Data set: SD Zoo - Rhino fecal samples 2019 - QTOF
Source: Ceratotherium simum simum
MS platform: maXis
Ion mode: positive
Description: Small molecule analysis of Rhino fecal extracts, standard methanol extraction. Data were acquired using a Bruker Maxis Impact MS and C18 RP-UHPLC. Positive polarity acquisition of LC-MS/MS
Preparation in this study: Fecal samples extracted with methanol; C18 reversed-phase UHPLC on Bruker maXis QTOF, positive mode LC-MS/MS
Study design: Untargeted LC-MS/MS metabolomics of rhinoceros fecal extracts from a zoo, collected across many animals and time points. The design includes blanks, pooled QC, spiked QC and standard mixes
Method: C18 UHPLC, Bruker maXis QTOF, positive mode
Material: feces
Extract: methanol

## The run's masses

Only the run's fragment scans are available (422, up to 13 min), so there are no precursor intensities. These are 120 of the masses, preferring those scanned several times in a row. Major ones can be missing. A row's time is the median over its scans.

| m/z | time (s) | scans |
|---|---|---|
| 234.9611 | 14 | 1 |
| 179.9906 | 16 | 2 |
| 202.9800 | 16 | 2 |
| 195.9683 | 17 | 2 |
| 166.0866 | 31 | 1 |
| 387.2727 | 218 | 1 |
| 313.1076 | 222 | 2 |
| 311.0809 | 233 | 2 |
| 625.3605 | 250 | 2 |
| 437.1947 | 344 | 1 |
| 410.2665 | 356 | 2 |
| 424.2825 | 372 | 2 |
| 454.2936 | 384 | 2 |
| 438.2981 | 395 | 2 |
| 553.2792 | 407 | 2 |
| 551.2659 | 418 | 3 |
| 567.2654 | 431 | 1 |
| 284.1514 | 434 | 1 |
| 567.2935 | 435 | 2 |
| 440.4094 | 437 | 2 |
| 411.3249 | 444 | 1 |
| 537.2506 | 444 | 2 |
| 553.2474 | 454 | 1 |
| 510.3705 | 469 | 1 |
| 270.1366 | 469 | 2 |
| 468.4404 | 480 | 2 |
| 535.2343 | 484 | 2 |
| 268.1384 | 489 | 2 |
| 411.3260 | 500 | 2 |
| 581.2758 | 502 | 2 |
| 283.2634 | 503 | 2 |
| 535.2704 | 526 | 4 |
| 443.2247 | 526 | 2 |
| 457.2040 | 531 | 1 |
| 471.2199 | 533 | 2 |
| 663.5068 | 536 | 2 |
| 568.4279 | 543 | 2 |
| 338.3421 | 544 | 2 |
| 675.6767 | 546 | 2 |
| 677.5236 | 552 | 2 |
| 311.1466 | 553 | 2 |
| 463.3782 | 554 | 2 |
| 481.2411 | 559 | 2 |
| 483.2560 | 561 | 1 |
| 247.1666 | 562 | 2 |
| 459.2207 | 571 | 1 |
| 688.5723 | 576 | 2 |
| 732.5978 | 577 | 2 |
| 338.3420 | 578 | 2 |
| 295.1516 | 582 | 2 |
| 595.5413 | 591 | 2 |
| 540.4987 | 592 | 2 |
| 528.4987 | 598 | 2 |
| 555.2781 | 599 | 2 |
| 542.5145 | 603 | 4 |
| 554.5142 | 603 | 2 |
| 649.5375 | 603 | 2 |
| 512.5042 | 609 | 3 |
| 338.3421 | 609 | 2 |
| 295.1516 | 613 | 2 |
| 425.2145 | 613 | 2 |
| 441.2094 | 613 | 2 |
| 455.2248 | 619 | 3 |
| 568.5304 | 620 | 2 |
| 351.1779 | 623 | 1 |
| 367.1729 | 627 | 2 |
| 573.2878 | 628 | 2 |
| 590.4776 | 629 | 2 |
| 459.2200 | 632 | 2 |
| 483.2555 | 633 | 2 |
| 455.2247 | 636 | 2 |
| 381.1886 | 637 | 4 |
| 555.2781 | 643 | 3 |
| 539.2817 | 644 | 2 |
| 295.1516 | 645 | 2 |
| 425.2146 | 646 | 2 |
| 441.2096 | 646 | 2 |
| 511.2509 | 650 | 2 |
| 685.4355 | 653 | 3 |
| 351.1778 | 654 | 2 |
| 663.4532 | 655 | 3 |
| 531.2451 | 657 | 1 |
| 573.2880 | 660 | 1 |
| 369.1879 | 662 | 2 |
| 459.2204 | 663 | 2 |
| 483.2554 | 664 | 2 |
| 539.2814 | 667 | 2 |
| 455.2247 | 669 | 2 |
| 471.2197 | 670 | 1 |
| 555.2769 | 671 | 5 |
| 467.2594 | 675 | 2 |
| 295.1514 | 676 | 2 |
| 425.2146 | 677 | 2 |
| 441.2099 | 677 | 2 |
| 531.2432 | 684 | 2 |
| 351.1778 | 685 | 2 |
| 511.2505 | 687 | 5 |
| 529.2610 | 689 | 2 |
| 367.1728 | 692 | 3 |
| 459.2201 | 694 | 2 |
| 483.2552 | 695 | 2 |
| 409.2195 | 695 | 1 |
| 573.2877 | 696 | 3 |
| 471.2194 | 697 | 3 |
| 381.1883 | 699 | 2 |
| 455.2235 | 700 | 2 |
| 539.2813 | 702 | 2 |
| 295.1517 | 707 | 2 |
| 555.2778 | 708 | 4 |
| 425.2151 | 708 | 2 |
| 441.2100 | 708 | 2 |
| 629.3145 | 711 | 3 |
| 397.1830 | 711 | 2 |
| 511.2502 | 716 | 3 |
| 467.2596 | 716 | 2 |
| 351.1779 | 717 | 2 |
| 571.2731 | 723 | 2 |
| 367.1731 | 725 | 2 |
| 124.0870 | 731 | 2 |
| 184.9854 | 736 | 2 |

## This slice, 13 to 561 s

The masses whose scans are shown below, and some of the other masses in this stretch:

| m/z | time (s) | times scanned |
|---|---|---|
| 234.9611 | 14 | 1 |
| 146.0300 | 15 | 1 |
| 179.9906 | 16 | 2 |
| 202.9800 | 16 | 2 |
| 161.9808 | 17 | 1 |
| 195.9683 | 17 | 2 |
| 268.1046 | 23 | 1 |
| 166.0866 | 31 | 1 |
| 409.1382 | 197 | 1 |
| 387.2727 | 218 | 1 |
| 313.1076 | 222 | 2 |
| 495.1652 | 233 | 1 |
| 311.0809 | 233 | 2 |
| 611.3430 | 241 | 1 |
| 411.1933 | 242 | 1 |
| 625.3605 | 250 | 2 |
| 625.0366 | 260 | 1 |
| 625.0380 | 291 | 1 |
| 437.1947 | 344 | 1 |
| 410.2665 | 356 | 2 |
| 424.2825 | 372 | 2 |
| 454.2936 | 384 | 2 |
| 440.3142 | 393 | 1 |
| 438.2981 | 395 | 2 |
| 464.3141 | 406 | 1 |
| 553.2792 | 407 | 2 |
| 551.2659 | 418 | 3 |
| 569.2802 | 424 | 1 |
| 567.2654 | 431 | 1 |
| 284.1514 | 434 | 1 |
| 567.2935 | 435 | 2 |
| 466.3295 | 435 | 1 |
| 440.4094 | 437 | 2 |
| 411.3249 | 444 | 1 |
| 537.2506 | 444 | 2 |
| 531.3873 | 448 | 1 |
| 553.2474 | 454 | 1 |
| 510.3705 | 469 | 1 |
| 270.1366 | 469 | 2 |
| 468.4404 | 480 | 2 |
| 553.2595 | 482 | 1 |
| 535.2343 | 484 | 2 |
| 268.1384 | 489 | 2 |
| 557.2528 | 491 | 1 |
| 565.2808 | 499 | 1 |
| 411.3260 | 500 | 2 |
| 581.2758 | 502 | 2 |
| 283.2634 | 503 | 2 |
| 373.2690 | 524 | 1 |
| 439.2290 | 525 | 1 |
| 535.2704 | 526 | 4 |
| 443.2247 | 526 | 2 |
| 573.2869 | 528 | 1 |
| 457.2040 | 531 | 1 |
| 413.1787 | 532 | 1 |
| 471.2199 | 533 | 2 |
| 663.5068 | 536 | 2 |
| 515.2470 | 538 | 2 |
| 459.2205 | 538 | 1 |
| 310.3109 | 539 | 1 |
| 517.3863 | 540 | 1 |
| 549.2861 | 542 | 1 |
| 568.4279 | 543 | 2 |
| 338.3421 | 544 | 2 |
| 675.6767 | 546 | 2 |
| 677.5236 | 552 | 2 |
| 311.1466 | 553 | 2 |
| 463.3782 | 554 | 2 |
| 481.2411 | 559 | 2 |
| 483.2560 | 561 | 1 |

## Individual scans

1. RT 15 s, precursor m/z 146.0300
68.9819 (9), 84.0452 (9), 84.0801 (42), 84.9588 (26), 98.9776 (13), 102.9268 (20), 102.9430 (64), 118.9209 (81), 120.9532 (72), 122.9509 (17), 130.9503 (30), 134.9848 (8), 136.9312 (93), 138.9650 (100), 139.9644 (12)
Reads as inorganic or metal-containing ion. Estimated probability 0.80.

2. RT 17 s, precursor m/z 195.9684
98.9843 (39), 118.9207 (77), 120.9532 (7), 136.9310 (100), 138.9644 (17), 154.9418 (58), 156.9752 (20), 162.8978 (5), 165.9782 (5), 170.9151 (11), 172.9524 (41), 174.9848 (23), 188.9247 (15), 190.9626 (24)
Reads as inorganic or metal-containing ion. Estimated probability 0.80.

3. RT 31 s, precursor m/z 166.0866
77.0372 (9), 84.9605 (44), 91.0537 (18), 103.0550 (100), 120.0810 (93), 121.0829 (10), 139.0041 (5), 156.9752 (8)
[M+H]+ of C9H11NO2, probably Phenylalanine, NC(Cc1ccccc1)C(=O)O. Estimated probability 0.90. Likely class: Carboxylic acids and derivatives.
Possible structures for C9H11NO2 [M+H]+ (probability): Phenylalanine, NC(Cc1ccccc1)C(=O)O (0.90); none of these (0.10)
Peaks: 91.0537 = C7H7+ benzyl/tropylium; 103.0550 = C8H7+ (CH5NO2 lost); 120.0810 = C8H10N+ phenylalanine immonium

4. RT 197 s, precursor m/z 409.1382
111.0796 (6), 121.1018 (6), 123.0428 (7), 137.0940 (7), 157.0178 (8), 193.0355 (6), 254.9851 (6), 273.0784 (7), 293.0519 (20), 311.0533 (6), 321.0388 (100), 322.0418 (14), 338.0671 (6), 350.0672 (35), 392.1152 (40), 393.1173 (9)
Reads as metal adduct ion. Estimated probability 0.60.

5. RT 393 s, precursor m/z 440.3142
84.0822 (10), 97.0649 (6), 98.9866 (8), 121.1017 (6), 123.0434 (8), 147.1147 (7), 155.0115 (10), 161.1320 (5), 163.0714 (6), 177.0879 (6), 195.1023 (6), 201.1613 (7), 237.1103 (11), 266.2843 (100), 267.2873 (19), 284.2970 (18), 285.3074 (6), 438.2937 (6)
Tentative composition C21H47NO6P+. Estimated probability 0.68.
Peaks: 97.0649 = C6H9O+; 121.1017 = C9H13+; 155.0115 = C3H8O5P+; 161.1320 = C12H17+; 266.2843 = C18H36N+; 284.2970 = C18H38NO+

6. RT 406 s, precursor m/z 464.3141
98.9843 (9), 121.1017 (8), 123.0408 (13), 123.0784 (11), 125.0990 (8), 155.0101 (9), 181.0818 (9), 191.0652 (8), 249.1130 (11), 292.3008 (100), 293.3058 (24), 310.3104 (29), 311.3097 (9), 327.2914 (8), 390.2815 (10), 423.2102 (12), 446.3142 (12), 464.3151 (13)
Likely the lipid LPE O-18:2 (C23H46NO6P, [M+H]+). Estimated probability 0.75.
Peaks: 98.9843 = H4O4P+; 121.1017 = C9H13+; 155.0101 = C3H8O5P+; 292.3008 = C20H38N+; 310.3104 = C20H40NO+; 327.2914 = C20H39O3+; 464.3151 = precursor

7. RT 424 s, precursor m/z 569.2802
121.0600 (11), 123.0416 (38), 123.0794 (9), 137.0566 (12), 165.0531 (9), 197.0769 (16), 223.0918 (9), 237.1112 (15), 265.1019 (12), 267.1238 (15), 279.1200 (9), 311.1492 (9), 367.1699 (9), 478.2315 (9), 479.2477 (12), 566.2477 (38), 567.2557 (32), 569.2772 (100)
Tentative composition C33H37N4O5+. This scan alone may not settle the call. Estimated probability 0.69.
Peaks: 265.1019 = C21H13+; 311.1492 = C17H19N4O2+; 367.1699 = C26H23O2+; 478.2315 = C27H32N3O5+ (C6H5N lost); 479.2477 = C30H31N4O2+ (C3H6O3 lost); 569.2772 = precursor

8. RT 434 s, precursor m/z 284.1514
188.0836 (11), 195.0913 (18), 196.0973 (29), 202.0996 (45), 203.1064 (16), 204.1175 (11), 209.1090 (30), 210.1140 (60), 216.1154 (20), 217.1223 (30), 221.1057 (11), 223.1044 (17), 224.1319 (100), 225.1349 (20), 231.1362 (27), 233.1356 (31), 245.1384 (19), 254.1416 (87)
Precursor loses CH2O to 254.1416, C2H4O2 to 224.1319.

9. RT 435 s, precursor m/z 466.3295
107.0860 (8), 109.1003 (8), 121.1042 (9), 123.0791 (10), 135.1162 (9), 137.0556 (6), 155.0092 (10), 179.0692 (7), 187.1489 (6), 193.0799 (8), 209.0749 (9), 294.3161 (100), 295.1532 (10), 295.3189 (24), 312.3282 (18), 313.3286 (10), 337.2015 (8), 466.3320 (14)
Likely the lipid LPE O-18:1 (C23H48NO6P, [M+H]+). Estimated probability 0.81.
Peaks: 107.0860 = C8H11+; 109.1003 = C8H13+; 135.1162 = C10H15+; 187.1489 = C14H19+; 294.3161 = C20H40N+; 312.3282 = C20H42NO+; 466.3320 = precursor

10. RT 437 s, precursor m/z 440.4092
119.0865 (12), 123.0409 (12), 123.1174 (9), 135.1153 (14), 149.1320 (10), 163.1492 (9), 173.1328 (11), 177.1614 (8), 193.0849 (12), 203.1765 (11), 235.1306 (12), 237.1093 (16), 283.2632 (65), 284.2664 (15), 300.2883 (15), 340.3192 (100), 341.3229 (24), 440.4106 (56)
Tentative composition C27H54NO3+. Estimated probability 0.57.
Peaks: 119.0865 = C9H11+; 123.1174 = C9H15+; 149.1320 = C11H17+; 163.1492 = C12H19+; 173.1328 = C13H17+; 283.2632 = C18H35O2+; 300.2883 = C18H38NO2+; 340.3192 = C21H42NO2+; 440.4106 = precursor

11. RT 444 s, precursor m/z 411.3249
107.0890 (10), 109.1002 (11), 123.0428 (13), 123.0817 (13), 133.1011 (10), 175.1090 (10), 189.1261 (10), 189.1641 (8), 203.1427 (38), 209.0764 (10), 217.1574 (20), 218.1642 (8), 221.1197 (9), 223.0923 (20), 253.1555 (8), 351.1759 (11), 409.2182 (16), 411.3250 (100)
Tentative composition C28H43O2+.

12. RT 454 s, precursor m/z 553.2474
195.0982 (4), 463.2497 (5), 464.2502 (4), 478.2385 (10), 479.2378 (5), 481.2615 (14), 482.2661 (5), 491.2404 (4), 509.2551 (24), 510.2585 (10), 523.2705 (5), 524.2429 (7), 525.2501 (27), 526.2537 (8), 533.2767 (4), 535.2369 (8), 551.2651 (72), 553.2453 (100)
Tentative composition C32H33N4O5+. This scan alone may not settle the call.

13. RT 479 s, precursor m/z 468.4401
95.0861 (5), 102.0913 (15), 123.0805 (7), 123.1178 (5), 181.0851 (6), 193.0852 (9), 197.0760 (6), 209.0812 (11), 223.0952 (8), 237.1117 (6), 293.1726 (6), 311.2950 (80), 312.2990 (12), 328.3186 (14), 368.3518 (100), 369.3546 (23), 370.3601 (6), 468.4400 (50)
[M+H]+ of C29H57NO3; a weak lead is CCCCCCCCCCCCCCCCCC(=O)OCCN1C(C)(C)CC(O)CC1(C)C or something close to it. Estimated probability 0.59. Likely class: Fatty Acyls.
Peaks: 95.0861 = C7H11+; 102.0913 = C5H12NO+; 123.0805 = C8H11O+; 123.1178 = C9H15+; 311.2950 = C20H39O2+; 328.3186 = C20H42NO2+; 368.3518 = C23H46NO2+; 468.4400 = precursor

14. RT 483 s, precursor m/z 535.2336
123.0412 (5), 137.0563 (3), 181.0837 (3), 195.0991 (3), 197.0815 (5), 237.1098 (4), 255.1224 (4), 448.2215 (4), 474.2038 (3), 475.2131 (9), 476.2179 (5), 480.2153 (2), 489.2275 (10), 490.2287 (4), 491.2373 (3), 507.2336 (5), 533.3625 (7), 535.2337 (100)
Precursor loses CH2O2 to 489.2275, C2H4O2 to 475.2131.

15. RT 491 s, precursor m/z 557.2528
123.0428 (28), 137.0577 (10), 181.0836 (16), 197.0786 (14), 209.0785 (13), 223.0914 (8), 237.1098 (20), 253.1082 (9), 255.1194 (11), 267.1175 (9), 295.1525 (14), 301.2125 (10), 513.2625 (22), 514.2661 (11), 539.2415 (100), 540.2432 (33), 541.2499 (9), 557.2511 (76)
Precursor loses H2O to 539.2415, CO2 to 513.2625.

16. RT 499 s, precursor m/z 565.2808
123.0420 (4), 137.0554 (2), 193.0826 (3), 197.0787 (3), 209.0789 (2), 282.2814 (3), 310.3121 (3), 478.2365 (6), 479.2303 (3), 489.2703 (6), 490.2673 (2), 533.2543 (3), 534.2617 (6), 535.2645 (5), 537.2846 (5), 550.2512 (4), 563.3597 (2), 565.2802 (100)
Tentative composition C34H37N4O4+. This scan alone may not settle the call. Estimated probability 0.71.
Possible structures for C34H36N4O4 [M+H]+ (probability): CCCCc1nc(C)n(-c2ccc3c(c2)C(O)CC3)c(=O)c1Cc1ccc(-c2ccccc2C(=NOC)NC=O)cc1 (0.22); C=Cc1c2[nH]c(c1C)C=C1NC(=C3c4[nH]c(c(C)c4C(=O)C3C(=O)OC)C=c3[nH]c(c(C=O)c3CC)=C2)C(CC)C1C (0.06); none of these (0.72)
Peaks: 478.2365 = C32H32NO3+ (C2H5N3O lost); 479.2303 = C31H31N2O3+ (C3H6N2O lost); 533.2543 = C33H33N4O3+ (CH4O lost); 537.2846 = C33H37N4O3+ (CO lost); 565.2802 = precursor

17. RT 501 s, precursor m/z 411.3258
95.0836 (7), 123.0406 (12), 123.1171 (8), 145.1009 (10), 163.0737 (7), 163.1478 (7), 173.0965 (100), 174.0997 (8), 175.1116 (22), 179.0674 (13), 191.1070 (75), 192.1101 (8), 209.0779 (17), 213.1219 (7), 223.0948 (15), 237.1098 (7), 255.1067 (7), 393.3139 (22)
Likely formula C28H42O2 ([M+H]+, ion C28H43O2+). Estimated probability 0.80. Likely class: Steroids and steroid derivatives.
Possible structures (probability): C=C(CCC(C)C1CCC2C3=C(CCC21C)C1(C)CCC(O)CC1=CC3=O)C(C)C as [M+H]+ (in silico) (0.13); Ergosterol peroxide, CC(C)C(C)C=CC(C)C1CCC2C1(C)CCC1C23C=CC2(CC(O)CCC12C)OO3 as [M+H-H2O]+ (0.07); none of these (0.80)
Peaks: 123.1171 = C9H15+; 145.1009 = C11H13+; 163.1478 = C12H19+; 173.0965 = C12H13O+; 175.1116 = C12H15O+; 191.1070 = C12H15O2+; 393.3139 = C28H41O+ (H2O lost)

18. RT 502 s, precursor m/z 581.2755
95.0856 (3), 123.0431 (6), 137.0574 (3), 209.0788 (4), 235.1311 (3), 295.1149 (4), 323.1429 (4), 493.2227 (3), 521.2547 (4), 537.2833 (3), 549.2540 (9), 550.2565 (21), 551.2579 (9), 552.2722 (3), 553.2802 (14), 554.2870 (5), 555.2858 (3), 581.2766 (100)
Precursor loses CO to 553.2802, CO2 to 537.2833, C2H4O2 to 521.2547. Fragments with one fitting formula: 95.0856 C7H11+.

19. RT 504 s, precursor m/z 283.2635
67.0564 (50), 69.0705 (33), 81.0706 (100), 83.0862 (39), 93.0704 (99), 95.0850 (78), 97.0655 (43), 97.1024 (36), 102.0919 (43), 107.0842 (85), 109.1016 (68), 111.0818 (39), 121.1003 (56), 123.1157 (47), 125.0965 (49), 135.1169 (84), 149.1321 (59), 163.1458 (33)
Likely formula C18H34O2 ([M+H]+, ion C18H35O2+). Estimated probability 0.83.
Peaks: 69.0705 = C5H9+; 81.0706 = C6H9+; 83.0862 = C6H11+; 93.0704 = C7H9+; 95.0850 = C7H11+; 97.0655 = C6H9O+; 97.1024 = C7H13+; 109.1016 = C8H13+; 111.0818 = C7H11O+; 121.1003 = C9H13+; 123.1157 = C9H15+; 125.0965 = C8H13O+; 135.1169 = C10H15+; 149.1321 = C11H17+

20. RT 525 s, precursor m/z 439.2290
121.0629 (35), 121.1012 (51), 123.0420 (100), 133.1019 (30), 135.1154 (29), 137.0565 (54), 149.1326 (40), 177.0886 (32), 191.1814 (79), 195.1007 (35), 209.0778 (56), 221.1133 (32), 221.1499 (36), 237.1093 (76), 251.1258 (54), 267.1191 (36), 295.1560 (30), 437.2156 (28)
Fragments with one fitting formula: 149.1326 C11H17+, 133.1019 C10H13+, 121.1012 C9H13+.

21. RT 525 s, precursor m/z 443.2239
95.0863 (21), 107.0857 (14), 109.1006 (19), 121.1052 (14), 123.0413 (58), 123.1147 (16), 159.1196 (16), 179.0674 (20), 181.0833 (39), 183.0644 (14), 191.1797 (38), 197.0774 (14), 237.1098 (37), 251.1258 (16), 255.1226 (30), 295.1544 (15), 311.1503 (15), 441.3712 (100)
Fragments with one fitting formula: 107.0857 C8H11+, 95.0863 C7H11+.

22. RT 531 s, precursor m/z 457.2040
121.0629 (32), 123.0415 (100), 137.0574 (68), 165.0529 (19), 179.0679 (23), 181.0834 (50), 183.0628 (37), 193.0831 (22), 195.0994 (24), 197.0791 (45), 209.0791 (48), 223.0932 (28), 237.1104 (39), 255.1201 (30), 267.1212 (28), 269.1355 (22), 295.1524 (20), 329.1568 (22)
Likely formula C20H34O10 ([M+Na]+, ion C20H34NaO10+). This scan alone may not settle the call. Estimated probability 0.79.
Peaks: 165.0529 = C7H10NaO3+; 269.1355 = C12H22NaO5+; 329.1568 = C14H26NaO7+

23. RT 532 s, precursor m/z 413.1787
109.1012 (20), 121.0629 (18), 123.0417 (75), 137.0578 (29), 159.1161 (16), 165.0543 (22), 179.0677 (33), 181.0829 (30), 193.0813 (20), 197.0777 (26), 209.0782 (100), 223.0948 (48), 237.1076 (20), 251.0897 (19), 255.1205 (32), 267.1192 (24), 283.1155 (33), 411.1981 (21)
Likely formula C18H30O9 ([M+Na]+, ion C18H30NaO9+). Estimated probability 0.78.
Peaks: 109.1012 = C8H13+; 159.1161 = C12H15+; 165.0543 = C9H9O3+; 251.0897 = C11H16NaO5+; 283.1155 = C12H20NaO6+

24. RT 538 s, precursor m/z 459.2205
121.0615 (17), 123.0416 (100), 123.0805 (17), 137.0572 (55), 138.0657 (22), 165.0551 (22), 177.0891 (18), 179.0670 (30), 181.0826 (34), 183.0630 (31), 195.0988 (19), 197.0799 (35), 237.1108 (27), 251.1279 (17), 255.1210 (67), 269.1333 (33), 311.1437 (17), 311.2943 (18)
Tentative composition C20H36NaO10+. This ion alone may not settle the call. Estimated probability 0.85.
Peaks: 123.0805 = C8H11O+; 165.0551 = C9H9O3+; 251.1279 = C14H19O4+

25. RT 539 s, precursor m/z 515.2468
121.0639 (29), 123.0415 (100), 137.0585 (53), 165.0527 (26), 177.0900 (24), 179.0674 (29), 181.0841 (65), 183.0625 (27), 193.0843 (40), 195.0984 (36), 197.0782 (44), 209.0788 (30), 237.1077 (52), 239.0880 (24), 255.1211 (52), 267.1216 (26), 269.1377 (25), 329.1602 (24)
Tentative composition C21H35N6O9+. This spectrum alone may not be enough to confirm it. Estimated probability 0.61.
Peaks: 329.1602 = C16H25O7+

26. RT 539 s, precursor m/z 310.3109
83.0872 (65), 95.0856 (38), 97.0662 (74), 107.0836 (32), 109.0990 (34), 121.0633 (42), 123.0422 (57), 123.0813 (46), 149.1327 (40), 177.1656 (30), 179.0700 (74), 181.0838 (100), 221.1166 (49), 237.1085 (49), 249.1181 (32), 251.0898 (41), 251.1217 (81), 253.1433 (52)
Tentative composition C20H40NO+. Much of the strong signal is not assigned to this ion.

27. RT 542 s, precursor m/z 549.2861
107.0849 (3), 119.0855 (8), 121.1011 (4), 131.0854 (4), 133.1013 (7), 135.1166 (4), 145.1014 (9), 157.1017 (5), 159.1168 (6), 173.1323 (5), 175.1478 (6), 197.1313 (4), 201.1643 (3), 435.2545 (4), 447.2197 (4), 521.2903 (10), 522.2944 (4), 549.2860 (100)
Precursor loses CO to 521.2903. Fragments with one fitting formula: 159.1168 C12H15+, 157.1017 C12H13+, 145.1014 C11H13+, 135.1166 C10H15+, 133.1013 C10H13+, 131.0854 C10H11+, 121.1011 C9H13+, 119.0855 C9H11+. Candidate ion formulas, none certain: C33H41O7+ 0.17.

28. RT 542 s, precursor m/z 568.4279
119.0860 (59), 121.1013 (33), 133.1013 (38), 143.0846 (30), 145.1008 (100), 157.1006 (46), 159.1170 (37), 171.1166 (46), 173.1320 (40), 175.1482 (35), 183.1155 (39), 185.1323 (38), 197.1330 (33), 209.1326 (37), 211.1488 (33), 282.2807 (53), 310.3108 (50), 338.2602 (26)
Fragments with one fitting formula: 159.1170 C12H15+, 133.1013 C10H13+, 121.1013 C9H13+, 119.0860 C9H11+. Candidate ion formulas, none certain: C36H59NO2P+ 0.09.

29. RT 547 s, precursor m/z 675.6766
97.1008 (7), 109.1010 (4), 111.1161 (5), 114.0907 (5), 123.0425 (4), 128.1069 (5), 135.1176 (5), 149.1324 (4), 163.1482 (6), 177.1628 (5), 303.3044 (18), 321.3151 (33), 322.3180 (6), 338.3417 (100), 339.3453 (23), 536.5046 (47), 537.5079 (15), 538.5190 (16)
Tentative composition C44H87N2O2+. Estimated probability 0.59.
Peaks: 97.1008 = C7H13+; 109.1010 = C8H13+; 111.1161 = C8H15+; 114.0907 = C6H12NO+; 128.1069 = C7H14NO+; 135.1176 = C10H15+; 149.1324 = C11H17+; 163.1482 = C12H19+; 177.1628 = C13H21+; 303.3044 = C22H39+; 321.3151 = C22H41O+; 338.3417 = C22H44NO+

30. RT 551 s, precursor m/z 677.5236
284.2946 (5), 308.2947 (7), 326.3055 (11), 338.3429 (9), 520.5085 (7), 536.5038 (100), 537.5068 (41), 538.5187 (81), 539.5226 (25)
A weak lead: PE-Cer 34:1;O3, C36H73N2O7P, [M+H]+. Estimated probability 0.60.
Peaks: 284.2946 = C18H38NO+; 308.2947 = C20H38NO+; 326.3055 = C20H40NO2+; 338.3429 = C22H44NO+; 520.5085 = C34H66NO2+; 536.5038 = C34H66NO3+; 538.5187 = C34H68NO3+

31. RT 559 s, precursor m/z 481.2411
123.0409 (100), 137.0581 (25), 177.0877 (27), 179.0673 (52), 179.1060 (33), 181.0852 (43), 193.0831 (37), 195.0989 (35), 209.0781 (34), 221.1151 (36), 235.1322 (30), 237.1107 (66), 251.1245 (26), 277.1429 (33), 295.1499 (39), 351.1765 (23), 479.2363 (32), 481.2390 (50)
Likely formula C23H38O9 ([M+Na]+, ion C23H38NaO9+). Estimated probability 0.73.
Peaks: 179.1060 = C11H15O2+; 221.1151 = C11H18NaO3+; 251.1245 = C12H20NaO4+; 351.1765 = C17H28NaO6+

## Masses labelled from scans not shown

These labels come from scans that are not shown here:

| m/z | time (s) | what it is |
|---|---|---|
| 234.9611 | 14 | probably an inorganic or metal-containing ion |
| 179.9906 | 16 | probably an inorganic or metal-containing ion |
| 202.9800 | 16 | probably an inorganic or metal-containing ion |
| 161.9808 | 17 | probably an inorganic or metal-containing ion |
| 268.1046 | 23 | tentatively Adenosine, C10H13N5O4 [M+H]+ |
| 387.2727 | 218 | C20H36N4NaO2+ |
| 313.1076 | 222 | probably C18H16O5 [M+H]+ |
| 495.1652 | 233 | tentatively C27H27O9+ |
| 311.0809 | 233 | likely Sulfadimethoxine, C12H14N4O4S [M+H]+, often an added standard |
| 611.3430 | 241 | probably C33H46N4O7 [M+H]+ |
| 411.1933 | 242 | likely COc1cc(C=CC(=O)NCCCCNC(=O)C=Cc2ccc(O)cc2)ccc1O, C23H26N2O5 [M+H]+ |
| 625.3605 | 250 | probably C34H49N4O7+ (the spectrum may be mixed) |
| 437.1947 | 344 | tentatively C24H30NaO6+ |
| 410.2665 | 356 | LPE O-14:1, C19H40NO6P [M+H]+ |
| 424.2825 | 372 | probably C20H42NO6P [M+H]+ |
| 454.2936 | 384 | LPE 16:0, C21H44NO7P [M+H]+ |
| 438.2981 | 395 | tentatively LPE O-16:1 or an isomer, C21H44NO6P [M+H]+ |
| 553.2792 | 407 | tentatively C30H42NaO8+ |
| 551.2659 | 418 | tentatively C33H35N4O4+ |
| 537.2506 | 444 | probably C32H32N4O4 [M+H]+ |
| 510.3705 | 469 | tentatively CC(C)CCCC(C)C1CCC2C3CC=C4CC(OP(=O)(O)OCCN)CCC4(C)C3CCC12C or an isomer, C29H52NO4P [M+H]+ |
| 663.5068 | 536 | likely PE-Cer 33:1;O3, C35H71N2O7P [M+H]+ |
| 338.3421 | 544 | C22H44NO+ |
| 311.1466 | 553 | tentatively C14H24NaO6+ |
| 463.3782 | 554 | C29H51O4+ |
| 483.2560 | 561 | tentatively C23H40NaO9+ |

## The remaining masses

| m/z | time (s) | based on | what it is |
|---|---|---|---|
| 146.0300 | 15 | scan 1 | probably an inorganic or metal-containing ion |
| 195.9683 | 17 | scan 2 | probably an inorganic or metal-containing ion |
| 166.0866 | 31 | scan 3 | likely Phenylalanine, C9H11NO2 [M+H]+ |
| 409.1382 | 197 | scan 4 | probably a metal adduct ion |
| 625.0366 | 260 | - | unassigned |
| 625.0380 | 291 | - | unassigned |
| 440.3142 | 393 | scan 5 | tentatively C21H47NO6P+ |
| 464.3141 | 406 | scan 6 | likely LPE O-18:2, C23H46NO6P [M+H]+ |
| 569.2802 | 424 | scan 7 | tentatively C33H37N4O5+ |
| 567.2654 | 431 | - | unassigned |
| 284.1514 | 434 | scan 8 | unassigned |
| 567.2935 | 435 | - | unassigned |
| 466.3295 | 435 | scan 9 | likely LPE O-18:1, C23H48NO6P [M+H]+ |
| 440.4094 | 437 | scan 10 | tentatively C27H54NO3+ |
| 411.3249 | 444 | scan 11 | tentatively C28H43O2+ |
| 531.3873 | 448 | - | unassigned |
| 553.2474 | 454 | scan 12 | tentatively C32H33N4O5+ |
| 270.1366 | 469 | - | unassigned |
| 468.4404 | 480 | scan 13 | tentatively CCCCCCCCCCCCCCCCCC(=O)OCCN1C(C)(C)CC(O)CC1(C)C or an isomer, C29H57NO3 [M+H]+, usually a lab contaminant |
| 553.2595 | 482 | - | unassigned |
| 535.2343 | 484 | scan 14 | unassigned |
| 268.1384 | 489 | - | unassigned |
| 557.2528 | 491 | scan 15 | unassigned |
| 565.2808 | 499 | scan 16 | tentatively C34H37N4O4+ |
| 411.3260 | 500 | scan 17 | probably C28H42O2 [M+H]+ |
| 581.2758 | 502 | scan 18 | unassigned |
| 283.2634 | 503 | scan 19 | probably C18H34O2 [M+H]+ |
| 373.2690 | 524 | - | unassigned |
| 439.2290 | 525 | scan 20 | unassigned |
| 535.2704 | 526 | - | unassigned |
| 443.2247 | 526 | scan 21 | unassigned |
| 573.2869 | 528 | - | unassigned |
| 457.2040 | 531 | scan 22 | probably C20H34O10 [M+Na]+ |
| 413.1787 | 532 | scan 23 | probably C18H30O9 [M+Na]+ |
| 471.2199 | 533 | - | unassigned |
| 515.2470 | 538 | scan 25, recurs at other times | tentatively C21H35N6O9+ (perhaps background, or a peak's tail) |
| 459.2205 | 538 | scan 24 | tentatively C20H36NaO10+ |
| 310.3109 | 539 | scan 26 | tentatively C20H40NO+ (the spectrum may be mixed) |
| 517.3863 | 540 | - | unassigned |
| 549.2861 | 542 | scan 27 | unassigned |
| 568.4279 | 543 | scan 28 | unassigned |
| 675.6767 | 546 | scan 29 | tentatively C44H87N2O2+ |
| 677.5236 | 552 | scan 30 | tentatively PE-Cer 34:1;O3, C36H73N2O7P [M+H]+ |
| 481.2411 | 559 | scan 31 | probably C23H38O9 [M+Na]+ |